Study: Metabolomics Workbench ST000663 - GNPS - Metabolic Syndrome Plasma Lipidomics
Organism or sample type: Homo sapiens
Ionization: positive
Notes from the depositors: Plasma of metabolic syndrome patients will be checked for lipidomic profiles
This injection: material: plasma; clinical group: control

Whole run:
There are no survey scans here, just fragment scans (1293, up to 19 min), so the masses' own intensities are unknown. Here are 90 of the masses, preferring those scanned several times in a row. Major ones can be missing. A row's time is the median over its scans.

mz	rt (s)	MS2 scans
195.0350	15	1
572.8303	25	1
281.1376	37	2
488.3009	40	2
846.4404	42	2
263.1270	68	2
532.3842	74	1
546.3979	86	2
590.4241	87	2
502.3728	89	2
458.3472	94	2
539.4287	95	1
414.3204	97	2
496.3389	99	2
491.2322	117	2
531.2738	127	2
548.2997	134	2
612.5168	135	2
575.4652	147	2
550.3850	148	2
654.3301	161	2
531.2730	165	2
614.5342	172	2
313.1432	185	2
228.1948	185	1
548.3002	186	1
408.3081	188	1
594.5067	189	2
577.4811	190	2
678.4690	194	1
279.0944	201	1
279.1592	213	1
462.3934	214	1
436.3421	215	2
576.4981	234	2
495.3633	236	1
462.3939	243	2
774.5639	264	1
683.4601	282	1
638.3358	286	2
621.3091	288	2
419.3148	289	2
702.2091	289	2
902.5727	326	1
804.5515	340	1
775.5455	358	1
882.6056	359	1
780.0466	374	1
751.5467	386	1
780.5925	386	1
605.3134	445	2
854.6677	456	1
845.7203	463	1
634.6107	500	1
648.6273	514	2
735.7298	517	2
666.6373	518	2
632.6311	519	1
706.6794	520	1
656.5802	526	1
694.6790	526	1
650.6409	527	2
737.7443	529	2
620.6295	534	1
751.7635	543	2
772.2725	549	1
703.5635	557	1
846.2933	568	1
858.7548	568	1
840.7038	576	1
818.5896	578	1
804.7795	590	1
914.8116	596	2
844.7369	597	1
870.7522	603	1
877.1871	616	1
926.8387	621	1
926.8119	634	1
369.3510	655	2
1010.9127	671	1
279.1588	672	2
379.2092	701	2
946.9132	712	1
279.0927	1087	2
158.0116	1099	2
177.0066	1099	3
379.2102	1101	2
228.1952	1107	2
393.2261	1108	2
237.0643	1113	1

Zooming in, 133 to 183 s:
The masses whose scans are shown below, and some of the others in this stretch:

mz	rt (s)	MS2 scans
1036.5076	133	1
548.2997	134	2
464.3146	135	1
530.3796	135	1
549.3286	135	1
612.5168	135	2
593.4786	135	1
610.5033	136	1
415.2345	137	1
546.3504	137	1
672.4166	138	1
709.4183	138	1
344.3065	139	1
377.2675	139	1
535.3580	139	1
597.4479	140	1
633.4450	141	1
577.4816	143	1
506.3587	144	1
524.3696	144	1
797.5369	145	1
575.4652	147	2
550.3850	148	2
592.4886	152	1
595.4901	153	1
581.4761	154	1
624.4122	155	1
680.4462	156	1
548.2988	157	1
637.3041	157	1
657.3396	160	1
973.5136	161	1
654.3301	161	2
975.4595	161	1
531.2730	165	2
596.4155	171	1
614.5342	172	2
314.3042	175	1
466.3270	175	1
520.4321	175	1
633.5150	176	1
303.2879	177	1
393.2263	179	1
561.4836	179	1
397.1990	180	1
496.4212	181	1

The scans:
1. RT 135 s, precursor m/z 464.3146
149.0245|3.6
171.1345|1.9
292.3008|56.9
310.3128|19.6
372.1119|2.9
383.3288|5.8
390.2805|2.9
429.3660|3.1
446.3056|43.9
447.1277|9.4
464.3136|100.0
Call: Lipid LPE O-18:2 (C23H46NO6P, [M+H]+); chains and positions are not fixed.
Annotated peaks:
m/z 292.3008 C20H38N+
m/z 446.3056 C23H45NO5P+
m/z 464.3136 C23H47NO6P+ precursor

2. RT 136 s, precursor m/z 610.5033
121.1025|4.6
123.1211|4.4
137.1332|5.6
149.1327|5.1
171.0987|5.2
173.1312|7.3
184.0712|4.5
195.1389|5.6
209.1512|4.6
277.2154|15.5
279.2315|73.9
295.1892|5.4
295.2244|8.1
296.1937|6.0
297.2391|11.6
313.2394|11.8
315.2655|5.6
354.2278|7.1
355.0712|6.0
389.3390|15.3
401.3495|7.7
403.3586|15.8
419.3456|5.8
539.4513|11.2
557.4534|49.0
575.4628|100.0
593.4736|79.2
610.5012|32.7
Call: Likely formula C36H64O6 ([M+NH4]+, ion C36H68NO6+).
Annotated peaks:
m/z 137.1332 C10H17+
m/z 149.1327 C11H17+
m/z 173.1312 C13H17+
m/z 195.1389 C12H19O2+
m/z 277.2154 C18H29O2+
m/z 279.2315 C18H31O2+
m/z 295.1892 C17H27O4+
m/z 313.2394 C21H31NO+•
m/z 354.2278 C19H32NO5+
m/z 389.3390 C26H45O2+
m/z 403.3586 C27H47O2+
m/z 557.4534 C36H61O4+
m/z 575.4628 C36H63O5+
m/z 593.4736 C36H65O6+
m/z 610.5012 C36H68NO6+ precursor

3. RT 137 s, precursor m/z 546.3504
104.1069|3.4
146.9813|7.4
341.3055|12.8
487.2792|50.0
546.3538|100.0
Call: C26H54NO7P, seen as [M+Na]+: LPC 18:0. The spectrum gives chain length, not branching or attachment site. (lysophosphatidylcholine).
Annotated peaks:
m/z 104.1069 C5H14NO+
m/z 146.9813 C2H5NaO4P+
m/z 341.3055 C21H41O3+
m/z 487.2792 C23H45NaO7P+
m/z 546.3538 C26H54NNaO7P+ precursor

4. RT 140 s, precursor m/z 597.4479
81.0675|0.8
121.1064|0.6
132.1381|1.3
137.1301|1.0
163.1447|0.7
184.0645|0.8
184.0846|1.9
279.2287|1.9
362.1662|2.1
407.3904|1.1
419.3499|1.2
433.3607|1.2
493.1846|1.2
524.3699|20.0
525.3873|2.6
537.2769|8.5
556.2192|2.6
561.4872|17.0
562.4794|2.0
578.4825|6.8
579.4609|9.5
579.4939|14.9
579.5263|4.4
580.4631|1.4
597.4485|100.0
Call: Ion formula probably C36H62NaO5+. This ion alone may not settle the call.

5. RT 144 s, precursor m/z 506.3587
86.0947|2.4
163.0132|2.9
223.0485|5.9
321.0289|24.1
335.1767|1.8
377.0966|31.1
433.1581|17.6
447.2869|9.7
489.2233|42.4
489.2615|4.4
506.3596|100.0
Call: Ion formula probably C26H53NO6P+. Some main peaks are unassigned, so the spectrum may be mixed.

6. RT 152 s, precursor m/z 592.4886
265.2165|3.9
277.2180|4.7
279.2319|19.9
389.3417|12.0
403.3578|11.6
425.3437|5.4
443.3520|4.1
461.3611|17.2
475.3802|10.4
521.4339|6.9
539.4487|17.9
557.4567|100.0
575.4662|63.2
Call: Likely formula C36H62O5 ([M+NH4]+, ion C36H66NO5+).
Annotated peaks:
m/z 279.2319 C18H31O2+
m/z 389.3417 C26H45O2+
m/z 403.3578 C27H47O2+
m/z 461.3611 C29H49O4+
m/z 521.4339 C36H57O2+
m/z 539.4487 C36H59O3+
m/z 557.4567 C36H61O4+
m/z 575.4662 C36H63O5+

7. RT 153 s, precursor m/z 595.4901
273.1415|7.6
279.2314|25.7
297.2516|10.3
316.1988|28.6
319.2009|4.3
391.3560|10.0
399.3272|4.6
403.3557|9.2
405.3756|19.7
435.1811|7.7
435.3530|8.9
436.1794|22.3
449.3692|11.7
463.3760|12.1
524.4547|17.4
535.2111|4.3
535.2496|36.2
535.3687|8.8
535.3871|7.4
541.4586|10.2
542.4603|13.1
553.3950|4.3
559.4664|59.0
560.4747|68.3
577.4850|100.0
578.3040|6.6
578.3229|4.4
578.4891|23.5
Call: Ion formula probably C36H67O6+. This scan alone may not settle the call.

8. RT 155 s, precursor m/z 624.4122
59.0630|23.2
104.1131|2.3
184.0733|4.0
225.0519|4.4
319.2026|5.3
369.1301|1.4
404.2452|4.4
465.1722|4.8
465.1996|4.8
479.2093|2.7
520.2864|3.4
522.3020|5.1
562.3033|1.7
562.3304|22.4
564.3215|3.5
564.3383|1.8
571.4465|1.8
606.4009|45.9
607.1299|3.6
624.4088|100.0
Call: Ion formula probably C31H61NO9P+. The selected precursor is its M+2 isotope peak.

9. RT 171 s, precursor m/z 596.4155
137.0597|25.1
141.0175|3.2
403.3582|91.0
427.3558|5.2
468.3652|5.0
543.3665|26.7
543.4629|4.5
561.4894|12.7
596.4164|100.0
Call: Likely formula C33H54O8 ([M+NH4]+, ion C33H58NO8+).
Annotated peaks:
m/z 137.0597 C8H9O2+
m/z 403.3582 C27H47O2+
m/z 427.3558 C29H47O2+
m/z 468.3652 C27H50NO5+
m/z 543.3665 C33H51O6+
m/z 596.4164 C33H58NO8+ precursor

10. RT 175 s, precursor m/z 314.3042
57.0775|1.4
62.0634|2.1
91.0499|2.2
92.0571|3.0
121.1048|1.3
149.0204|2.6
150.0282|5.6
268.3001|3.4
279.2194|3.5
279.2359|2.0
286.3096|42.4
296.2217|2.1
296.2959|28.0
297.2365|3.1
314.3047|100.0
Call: Candidate ion formulas, none certain: C19H40NO2+ 0.94. Top candidate: [M+H]+ of C19H39NO2. Under C19H40NO2+: fragment formulas: 296.2959 C19H38NO+, 286.3096 C18H40NO+, 268.3001 C18H38N+. Precursor loses H2O to 296.2959, CO to 286.3096.

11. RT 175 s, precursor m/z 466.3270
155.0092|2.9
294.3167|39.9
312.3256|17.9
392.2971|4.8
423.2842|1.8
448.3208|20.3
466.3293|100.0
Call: Likely formula C23H48NO6P ([M+H]+, ion C23H49NO6P+). Class: Glycerophospholipids.
Annotated peaks:
m/z 155.0092 C3H8O5P+
m/z 294.3167 C20H40N+
m/z 312.3256 C20H42NO+
m/z 423.2842 C21H44O6P+
m/z 448.3208 C23H47NO5P+
m/z 466.3293 C23H49NO6P+ precursor

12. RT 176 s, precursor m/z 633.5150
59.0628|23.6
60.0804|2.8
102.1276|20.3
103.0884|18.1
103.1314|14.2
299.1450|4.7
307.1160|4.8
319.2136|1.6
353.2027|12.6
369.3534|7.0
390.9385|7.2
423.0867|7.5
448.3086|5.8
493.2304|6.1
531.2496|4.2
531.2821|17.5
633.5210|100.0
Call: Fragments with one fitting formula: 102.1276 C6H16N+, 60.0804 C3H10N+.

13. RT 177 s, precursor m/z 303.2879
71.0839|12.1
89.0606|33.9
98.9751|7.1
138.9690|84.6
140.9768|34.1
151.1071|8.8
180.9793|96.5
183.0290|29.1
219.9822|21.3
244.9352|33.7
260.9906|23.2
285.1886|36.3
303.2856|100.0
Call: Fragments with one fitting formula: 89.0606 C4H9O2+. Commonly read as 89.0606 (polyethylene glycol unit), though other structures fit.

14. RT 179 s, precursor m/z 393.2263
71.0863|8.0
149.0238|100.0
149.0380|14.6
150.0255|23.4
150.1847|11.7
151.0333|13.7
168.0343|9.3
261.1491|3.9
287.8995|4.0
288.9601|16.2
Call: Likely formula C22H32O6 ([M+H]+, ion C22H33O6+).
Annotated peaks:
m/z 71.0863 C5H11+
m/z 149.0238 C8H5O3+

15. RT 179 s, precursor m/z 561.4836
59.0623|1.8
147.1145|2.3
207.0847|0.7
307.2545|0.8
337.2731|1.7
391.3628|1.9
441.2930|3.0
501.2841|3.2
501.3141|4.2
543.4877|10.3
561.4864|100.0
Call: Ion formula probably C36H65O4+. This scan alone may not settle the call.

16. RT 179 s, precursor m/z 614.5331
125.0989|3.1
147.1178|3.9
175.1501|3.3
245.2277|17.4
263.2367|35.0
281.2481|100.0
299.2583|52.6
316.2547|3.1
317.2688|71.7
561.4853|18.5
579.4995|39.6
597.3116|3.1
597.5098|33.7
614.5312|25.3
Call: The ion is C36H72NO6+.
Annotated peaks:
m/z 245.2277 C18H29+
m/z 263.2367 C18H31O+
m/z 281.2481 C18H33O2+
m/z 299.2583 C18H35O3+
m/z 317.2688 C18H37O4+
m/z 561.4853 C36H65O4+
m/z 579.4995 C36H67O5+
m/z 597.5098 C36H69O6+
m/z 614.5312 C36H72NO6+ precursor

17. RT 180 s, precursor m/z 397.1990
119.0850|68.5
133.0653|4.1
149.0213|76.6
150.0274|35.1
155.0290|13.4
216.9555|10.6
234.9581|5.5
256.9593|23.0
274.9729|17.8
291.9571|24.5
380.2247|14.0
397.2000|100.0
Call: Ion formula probably C24H29O5+. This ion alone may not settle the call. Some main peaks are unassigned, so the spectrum may be mixed.

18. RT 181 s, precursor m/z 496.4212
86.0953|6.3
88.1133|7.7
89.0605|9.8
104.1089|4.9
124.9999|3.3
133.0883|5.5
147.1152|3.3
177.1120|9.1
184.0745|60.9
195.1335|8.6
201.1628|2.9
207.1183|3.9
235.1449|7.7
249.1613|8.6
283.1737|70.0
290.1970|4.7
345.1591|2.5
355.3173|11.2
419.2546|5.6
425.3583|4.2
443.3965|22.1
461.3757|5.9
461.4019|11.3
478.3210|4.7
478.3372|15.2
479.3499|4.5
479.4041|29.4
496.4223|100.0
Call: Fragments with one fitting formula: 89.0605 C4H9O2+, 86.0953 C5H12N+.

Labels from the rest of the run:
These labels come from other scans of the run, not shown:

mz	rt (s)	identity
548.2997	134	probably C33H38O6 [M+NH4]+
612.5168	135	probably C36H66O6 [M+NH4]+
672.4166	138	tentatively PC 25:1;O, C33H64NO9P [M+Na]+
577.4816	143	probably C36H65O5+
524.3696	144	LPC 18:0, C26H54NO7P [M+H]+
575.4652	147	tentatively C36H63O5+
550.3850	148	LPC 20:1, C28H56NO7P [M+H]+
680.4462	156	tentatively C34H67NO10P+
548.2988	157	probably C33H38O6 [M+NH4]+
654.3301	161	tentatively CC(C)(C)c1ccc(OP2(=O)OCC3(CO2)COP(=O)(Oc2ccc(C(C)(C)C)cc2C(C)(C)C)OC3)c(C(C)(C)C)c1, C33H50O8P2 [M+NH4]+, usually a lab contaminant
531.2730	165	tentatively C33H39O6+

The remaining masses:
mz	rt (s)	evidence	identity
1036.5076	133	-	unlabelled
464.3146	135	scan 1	LPE O-18:2, C23H46NO6P [M+H]+
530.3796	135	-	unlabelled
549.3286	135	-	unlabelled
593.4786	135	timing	probably [M+H]+ of the molecule that gives 610.5033 (C36H64O6)
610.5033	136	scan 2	probably C36H64O6 [M+NH4]+
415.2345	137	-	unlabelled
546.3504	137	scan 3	putatively LPC 18:0, C26H54NO7P [M+Na]+
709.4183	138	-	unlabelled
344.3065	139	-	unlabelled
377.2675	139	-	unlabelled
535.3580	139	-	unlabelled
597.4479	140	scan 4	tentatively C36H62NaO5+
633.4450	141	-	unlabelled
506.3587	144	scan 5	tentatively C26H53NO6P+ (the spectrum may be mixed)
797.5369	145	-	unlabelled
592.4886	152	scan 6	probably C36H62O5 [M+NH4]+
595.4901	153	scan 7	tentatively C36H67O6+
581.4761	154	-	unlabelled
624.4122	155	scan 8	perhaps an isotope peak of C31H61NO9P+
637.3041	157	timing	probably [M+H]+ of the molecule that gives 654.3301 (C33H50O8P2), usually a lab contaminant
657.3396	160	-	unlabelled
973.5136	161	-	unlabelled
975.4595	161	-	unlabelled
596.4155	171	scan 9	probably C33H54O8 [M+NH4]+
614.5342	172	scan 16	C36H72NO6+
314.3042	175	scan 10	unlabelled
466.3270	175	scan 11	probably C23H48NO6P [M+H]+
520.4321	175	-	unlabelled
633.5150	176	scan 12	unlabelled
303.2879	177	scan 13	unlabelled
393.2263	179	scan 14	probably C22H32O6 [M+H]+
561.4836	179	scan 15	tentatively C36H65O4+
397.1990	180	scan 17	tentatively C24H29O5+ (the spectrum may be mixed)
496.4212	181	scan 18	unlabelled

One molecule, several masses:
- At 136 s, 2 masses probably come from one molecule, C36H64O6: 610.5033 [M+NH4]+ and 593.4786 [M+H]+.
- At 161 s, 2 masses probably come from one molecule, tentatively CC(C)(C)c1ccc(OP2(=O)OCC3(CO2)COP(=O)(Oc2ccc(C(C)(C)C)cc2C(C)(C)C)OC3)c(C(C)(C)C)c1 (C33H50O8P2), usually a lab contaminant: 654.3301 [M+NH4]+ and 637.3041 [M+H]+.